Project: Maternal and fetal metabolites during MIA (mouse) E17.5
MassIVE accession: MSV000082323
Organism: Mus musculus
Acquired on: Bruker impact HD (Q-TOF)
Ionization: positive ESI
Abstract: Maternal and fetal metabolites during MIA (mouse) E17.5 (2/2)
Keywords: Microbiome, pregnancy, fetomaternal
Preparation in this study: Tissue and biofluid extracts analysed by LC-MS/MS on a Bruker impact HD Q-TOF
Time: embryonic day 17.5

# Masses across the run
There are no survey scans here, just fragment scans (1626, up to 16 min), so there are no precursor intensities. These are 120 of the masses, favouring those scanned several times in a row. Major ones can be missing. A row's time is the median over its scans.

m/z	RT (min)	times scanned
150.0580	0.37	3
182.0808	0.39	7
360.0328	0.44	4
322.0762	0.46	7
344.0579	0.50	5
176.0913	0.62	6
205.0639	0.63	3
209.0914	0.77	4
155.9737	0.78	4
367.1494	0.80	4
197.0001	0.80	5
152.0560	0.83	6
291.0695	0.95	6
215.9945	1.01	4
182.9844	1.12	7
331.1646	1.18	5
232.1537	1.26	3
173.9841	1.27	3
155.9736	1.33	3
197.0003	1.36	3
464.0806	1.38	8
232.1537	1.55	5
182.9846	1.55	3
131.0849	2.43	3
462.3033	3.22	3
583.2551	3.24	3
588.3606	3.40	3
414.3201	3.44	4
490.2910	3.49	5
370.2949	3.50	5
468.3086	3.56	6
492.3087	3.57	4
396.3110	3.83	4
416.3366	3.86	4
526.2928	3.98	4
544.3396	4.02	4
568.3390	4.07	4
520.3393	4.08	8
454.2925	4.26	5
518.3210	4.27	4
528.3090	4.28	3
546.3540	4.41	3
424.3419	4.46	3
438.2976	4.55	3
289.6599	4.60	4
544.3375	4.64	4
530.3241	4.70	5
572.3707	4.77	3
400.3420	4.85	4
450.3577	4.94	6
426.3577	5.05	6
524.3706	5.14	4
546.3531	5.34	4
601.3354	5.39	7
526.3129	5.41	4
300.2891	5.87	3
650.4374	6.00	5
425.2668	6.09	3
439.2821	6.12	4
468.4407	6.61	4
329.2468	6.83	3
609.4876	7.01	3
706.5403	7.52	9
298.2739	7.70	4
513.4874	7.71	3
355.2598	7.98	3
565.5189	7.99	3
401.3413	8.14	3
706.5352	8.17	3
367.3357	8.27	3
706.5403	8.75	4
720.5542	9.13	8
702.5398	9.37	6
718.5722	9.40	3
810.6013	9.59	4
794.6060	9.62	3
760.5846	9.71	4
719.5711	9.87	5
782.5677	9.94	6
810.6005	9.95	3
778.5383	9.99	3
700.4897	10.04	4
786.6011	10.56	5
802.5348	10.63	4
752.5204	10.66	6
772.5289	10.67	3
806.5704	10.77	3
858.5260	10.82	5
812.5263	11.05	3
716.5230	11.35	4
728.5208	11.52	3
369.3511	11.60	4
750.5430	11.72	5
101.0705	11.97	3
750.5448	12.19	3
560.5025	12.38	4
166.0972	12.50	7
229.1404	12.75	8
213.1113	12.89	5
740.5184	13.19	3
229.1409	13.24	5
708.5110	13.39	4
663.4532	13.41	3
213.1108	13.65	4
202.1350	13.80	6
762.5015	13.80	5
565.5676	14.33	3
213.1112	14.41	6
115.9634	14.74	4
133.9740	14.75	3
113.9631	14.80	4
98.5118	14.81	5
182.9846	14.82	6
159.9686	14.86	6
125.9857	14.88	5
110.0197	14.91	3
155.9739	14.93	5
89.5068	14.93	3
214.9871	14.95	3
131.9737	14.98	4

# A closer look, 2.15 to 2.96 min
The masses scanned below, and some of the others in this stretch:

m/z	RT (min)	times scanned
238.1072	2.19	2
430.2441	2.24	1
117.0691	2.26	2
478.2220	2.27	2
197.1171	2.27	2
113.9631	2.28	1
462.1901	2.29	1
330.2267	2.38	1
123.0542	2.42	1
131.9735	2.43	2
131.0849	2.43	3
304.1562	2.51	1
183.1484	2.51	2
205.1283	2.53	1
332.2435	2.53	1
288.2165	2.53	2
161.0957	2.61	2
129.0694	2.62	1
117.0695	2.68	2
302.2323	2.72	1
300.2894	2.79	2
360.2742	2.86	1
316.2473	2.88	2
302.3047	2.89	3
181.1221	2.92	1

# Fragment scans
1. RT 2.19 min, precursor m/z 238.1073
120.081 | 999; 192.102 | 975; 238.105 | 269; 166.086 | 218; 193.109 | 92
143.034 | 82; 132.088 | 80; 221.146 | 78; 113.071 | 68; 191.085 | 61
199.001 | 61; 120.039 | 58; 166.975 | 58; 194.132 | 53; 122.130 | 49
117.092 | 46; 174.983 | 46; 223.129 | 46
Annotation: [M+H]+ of C12H15NO4; a weak lead is N-lactoyl-phenylalanine, CC(O)C(=O)NC(Cc1ccccc1)C(=O)O or something close to it. (p = 0.60). Likely class: Carboxylic acids and derivatives.
Candidates for C12H15NO4 [M+H]+, with the chance of each:
- N-lactoyl-phenylalanine, CC(O)C(=O)NC(Cc1ccccc1)C(=O)O 0.20
- 3-hydroxypropionyl phenylalanine, O=C(CCO)NC(Cc1ccccc1)C(=O)O 0.06
- not listed 0.74
Peak assignments:
- 117.092 C6H13O2+
- 120.081 C8H10N+
- 143.034 C6H7O4+ loss of C6H9N
- 166.086 C9H12NO2+ loss of C3H4O2
- 192.102 C11H14NO2+ loss of CH2O2
- 238.105 precursor

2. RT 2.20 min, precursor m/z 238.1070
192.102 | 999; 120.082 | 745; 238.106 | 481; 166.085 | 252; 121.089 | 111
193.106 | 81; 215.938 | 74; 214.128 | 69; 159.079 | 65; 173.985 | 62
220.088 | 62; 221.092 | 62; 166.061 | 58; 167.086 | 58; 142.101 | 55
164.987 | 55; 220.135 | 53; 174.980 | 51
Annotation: Likely formula C12H15NO4 ([M+H]+, ion C12H16NO4+). (p = 0.93). Likely class: Carboxylic acids and derivatives. A better scan would help confirm this.
Candidates for C12H15NO4 [M+H]+, with the chance of each:
- N-lactoyl-phenylalanine, CC(O)C(=O)NC(Cc1ccccc1)C(=O)O 0.25
- not listed 0.75
Peak assignments:
- 121.089 C8H11N+•
- 159.079 C11H11O+ loss of CH5NO3
- 166.085 C9H12NO2+ loss of C3H4O2
- 192.102 C11H14NO2+ loss of CH2O2
- 238.106 precursor

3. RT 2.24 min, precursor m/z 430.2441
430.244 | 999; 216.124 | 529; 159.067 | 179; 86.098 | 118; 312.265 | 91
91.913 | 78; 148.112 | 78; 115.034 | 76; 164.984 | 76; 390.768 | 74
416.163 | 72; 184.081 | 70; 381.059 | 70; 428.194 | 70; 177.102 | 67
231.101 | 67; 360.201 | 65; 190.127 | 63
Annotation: The ion is C21H36NO8+. A better scan would help confirm this.

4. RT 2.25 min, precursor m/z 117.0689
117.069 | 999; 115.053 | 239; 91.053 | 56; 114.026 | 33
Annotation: The ion is C9H9+.

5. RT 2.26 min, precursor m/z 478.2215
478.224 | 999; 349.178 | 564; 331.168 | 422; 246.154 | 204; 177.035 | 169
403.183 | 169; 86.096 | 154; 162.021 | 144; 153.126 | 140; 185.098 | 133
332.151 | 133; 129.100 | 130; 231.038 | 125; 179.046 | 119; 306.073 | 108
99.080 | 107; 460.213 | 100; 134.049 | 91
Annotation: Ion formula probably C20H36N3O8S+. (p = 0.53). Likely class: Carboxylic acids and derivatives.
Peak assignments:
- 86.096 C5H12N+
- 99.080 C6H11O+
- 177.035 C8H7N3S+•
- 231.038 C8H9NO7+•
- 306.073 C10H16N3O6S+
- 331.168 C15H27N2O4S+
- 332.151 C15H26NO5S+
- 349.178 C15H29N2O5S+
- 478.224 precursor

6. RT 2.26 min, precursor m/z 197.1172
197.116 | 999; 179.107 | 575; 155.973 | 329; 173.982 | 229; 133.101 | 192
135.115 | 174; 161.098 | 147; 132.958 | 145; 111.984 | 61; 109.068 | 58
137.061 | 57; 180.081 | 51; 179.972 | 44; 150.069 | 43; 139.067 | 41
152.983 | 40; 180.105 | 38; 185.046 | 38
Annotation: The ion is C11H17O3+. A better scan would help confirm this.

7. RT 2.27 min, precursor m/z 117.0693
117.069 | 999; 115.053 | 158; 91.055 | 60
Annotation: Ion formula probably C9H9+. A better scan would help confirm this.

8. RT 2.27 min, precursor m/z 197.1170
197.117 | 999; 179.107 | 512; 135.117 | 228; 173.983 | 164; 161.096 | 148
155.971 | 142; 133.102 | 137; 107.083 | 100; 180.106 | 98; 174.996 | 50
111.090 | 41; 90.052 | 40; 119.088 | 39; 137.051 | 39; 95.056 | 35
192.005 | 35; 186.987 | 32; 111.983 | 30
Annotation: [M+H]+ of C11H16O3, probably Loliolide, CC1(C)CC(O)CC2(C)OC(=O)C=C12. (p = 0.84).
Candidates for C11H16O3 [M+H]+, with the chance of each:
- Loliolide, CC1(C)CC(O)CC2(C)OC(=O)C=C12 0.84
- not listed 0.16
Peak assignments:
- 133.102 C10H13+ loss of CH2O2 + H2O
- 135.117 C10H15+ loss of CH2O3
- 161.096 C11H13O+ loss of 2 H2O
- 179.107 C11H15O2+ loss of H2O
- 197.117 precursor

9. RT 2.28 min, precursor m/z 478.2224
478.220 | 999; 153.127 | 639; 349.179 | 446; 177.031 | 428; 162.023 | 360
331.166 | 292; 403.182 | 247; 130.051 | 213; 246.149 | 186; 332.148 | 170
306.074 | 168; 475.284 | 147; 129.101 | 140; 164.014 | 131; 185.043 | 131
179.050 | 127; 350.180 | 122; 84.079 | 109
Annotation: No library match. No formula scored well. Mass differences fit C5H7NO3 to 349.179.

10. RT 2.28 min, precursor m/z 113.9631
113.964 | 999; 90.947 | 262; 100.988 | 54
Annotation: Likely inorganic or metal-containing ion. A better scan would help confirm this. (p = 0.76)

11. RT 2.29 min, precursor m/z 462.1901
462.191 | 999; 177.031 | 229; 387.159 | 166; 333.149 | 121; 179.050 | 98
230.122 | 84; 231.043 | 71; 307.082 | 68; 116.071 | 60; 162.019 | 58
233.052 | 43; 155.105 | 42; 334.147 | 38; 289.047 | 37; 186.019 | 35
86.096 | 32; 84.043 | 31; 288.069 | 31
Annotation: Ion formula probably C19H32N3O8S+. (p = 0.55). Likely class: Carboxylic acids and derivatives.
Peak assignments:
- 86.096 C5H12N+
- 116.071 C5H10NO2+
- 179.050 C13H7O+
- 233.052 C8H11NO7+•
- 289.047 C10H13N2O6S+
- 333.149 C14H25N2O5S+
- 387.159 C17H27N2O6S+ loss of C2H5NO2
- 462.191 precursor

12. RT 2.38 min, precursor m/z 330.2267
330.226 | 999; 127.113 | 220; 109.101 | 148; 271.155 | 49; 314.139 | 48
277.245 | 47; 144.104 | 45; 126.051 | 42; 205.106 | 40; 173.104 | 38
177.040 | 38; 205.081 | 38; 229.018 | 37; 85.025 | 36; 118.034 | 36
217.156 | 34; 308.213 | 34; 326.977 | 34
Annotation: Ion formula probably C17H32NO5+.

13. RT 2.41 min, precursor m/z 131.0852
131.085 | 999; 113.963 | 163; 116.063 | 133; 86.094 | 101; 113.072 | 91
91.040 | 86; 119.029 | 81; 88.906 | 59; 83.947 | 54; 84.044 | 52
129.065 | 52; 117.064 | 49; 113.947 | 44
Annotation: Ion formula probably C10H11+. A better scan would help confirm this.

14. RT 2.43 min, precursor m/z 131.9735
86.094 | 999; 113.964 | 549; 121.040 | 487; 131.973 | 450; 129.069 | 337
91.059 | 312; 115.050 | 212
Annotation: Reads as iron adduct ion (FeC2H6NO2+). A better scan would help confirm this. (p = 0.93)

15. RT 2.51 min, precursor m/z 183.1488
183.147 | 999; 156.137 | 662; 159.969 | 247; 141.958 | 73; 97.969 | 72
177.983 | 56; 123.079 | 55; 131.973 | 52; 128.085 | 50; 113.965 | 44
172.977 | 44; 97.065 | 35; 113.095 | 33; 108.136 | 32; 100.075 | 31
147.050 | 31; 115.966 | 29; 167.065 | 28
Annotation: Likely formula C10H18N2O ([M+H]+, ion C10H19N2O+). A better scan would help confirm this. (p = 0.86).
Peak assignments:
- 97.065 C6H9O+ loss of C4H10N2
- 100.075 C5H10NO+ loss of C5H9N
- 113.095 C7H13O+ loss of C3H6N2
- 156.137 C9H18NO+ loss of HCN
- 183.147 precursor

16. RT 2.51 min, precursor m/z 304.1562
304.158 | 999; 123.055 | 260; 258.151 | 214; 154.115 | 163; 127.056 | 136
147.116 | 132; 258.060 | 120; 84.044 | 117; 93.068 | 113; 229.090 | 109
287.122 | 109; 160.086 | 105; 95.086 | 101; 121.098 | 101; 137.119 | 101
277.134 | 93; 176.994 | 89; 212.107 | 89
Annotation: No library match. No formula scored well. Mass differences fit CH2O2 to 258.151. Low-mass fragments fit 160.086 C9H10N3+, 147.116 C11H15+, 95.086 C7H11+, 84.044 C4H6NO+. Possible markers: 84.044 (glutamate or glutamine fragment).

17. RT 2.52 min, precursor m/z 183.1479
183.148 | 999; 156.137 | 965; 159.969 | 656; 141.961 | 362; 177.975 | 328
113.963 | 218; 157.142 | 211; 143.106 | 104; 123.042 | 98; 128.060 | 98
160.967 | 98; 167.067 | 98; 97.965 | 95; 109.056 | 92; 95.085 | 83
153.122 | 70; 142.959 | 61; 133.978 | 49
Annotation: The ion is C10H19N2O+. A better scan would help confirm this. Much of the strong signal is not assigned to this ion.

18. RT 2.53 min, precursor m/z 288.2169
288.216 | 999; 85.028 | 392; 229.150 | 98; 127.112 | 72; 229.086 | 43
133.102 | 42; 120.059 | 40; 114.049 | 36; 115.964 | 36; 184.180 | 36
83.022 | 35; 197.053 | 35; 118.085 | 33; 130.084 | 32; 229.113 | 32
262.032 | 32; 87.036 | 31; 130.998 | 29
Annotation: The ion is C15H30NO4+. (p = 0.99).
Peak assignments:
- 85.028 C4H5O2+
- 127.112 C8H15O+
- 133.102 C10H13+
- 288.216 precursor

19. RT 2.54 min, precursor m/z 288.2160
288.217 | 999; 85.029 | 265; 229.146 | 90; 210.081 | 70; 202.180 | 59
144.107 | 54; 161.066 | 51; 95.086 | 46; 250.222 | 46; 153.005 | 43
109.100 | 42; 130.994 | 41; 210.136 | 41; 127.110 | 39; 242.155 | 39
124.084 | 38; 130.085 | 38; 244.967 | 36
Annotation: Ion formula probably C15H30NO4+.

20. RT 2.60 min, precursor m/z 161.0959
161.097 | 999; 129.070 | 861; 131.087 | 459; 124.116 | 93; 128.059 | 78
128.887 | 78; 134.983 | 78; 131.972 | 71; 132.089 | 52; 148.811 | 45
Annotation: Ion formula probably C11H13O+. Possibly formed in the source. (p = 0.69).
Peak assignments:
- 129.070 C10H9+ loss of CH4O
- 161.097 precursor

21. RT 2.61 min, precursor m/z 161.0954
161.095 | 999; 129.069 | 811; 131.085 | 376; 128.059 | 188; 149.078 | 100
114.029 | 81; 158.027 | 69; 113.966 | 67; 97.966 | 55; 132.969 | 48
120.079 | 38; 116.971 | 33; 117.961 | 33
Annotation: Ion formula probably C11H13O+. Possibly formed in the source. (p = 0.68).
Peak assignments:
- 129.069 C10H9+ loss of CH4O
- 131.085 C10H11+ loss of CH2O
- 161.095 precursor

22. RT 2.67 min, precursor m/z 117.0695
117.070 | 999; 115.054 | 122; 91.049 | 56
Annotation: Ion formula probably C9H9+.

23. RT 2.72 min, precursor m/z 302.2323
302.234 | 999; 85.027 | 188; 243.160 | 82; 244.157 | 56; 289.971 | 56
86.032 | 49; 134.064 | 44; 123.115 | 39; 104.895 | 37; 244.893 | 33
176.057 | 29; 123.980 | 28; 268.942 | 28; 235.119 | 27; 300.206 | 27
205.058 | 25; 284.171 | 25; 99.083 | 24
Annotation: Ion formula probably C16H32NO4+.

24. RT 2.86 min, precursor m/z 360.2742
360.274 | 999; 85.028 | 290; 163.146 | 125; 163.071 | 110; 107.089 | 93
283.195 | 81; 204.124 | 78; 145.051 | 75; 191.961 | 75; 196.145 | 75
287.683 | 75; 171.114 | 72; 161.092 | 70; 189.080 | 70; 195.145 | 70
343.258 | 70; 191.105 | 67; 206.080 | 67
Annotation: Ion formula probably C19H38NO5+.

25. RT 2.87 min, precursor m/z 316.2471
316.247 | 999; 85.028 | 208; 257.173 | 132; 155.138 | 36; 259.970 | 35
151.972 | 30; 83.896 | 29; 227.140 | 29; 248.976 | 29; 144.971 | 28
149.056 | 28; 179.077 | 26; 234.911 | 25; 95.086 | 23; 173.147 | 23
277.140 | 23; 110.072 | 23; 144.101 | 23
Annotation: acylcarnitine; CAR 10:0; C17H33NO4; [M+H]+. The spectrum gives chain length, not branching or attachment site.
Peak assignments:
- 85.028 C4H5O2+
- 95.086 C7H11+
- 144.101 C7H14NO2+
- 257.173 C14H25O4+ loss of C3H9N
- 316.247 precursor

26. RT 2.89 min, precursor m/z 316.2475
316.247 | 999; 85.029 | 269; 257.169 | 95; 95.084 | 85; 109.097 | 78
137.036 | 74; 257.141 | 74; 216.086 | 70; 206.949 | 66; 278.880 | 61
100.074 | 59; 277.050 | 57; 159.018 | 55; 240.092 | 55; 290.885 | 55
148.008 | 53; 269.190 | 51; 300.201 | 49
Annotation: Ion formula probably C17H34NO4+.

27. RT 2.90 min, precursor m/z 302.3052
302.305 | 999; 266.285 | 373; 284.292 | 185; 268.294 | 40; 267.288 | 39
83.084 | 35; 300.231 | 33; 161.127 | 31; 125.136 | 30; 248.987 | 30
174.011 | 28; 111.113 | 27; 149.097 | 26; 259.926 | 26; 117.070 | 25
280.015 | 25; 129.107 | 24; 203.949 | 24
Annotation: The ion is C18H40NO2+. (p = 0.98).
Peak assignments:
- 83.084 C6H11+
- 266.285 C18H36N+ loss of 2 H2O
- 302.305 precursor

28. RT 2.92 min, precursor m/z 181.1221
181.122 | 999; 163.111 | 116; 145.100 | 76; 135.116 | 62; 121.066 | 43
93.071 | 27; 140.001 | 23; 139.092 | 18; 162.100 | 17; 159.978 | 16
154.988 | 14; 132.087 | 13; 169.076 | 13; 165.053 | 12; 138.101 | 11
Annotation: Likely formula C11H16O2 ([M+H]+, ion C11H17O2+). (p = 0.88).
Candidates for C11H16O2 [M+H]+, with the chance of each:
- Dihydroactinidiolide, CC1(C)CCCC2(C)OC(=O)C=C12 0.33
- 6-methyl-3-methylidene-1-oxaspiro[4.5]decan-2-one, C=C1CC2(CCCCC2C)OC1=O 0.12
- not listed 0.55
Peak assignments:
- 135.116 C10H15+ loss of CH2O2
- 145.100 C11H13+ loss of 2 H2O
- 163.111 C11H15O+ loss of H2O
- 181.122 precursor

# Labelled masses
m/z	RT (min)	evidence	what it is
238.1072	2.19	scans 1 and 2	tentatively N-lactoyl-phenylalanine or an isomer, C12H15NO4 [M+H]+
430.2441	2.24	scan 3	probably C21H36NO8+
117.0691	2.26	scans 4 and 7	probably C9H9+
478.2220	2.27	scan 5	tentatively C20H36N3O8S+
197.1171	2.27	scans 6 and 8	likely Loliolide, C11H16O3 [M+H]+
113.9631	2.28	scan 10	probably an inorganic or metal-containing ion
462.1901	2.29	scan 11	tentatively C19H32N3O8S+
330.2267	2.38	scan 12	tentatively C17H32NO5+
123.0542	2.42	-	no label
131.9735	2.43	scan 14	probably an iron adduct ion
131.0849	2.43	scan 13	tentatively C10H11+
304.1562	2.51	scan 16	no label
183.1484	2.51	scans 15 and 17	probably C10H18N2O [M+H]+
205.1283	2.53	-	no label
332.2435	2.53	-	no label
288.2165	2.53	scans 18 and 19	C15H30NO4+
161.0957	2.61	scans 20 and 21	tentatively C11H13O+
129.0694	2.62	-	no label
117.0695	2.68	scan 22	tentatively C9H9+
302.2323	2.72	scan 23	tentatively C16H32NO4+
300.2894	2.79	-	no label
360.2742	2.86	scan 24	tentatively C19H38NO5+
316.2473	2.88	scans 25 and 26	CAR 10:0, C17H33NO4 [M+H]+
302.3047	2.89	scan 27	C18H40NO2+
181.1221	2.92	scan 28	probably C11H16O2 [M+H]+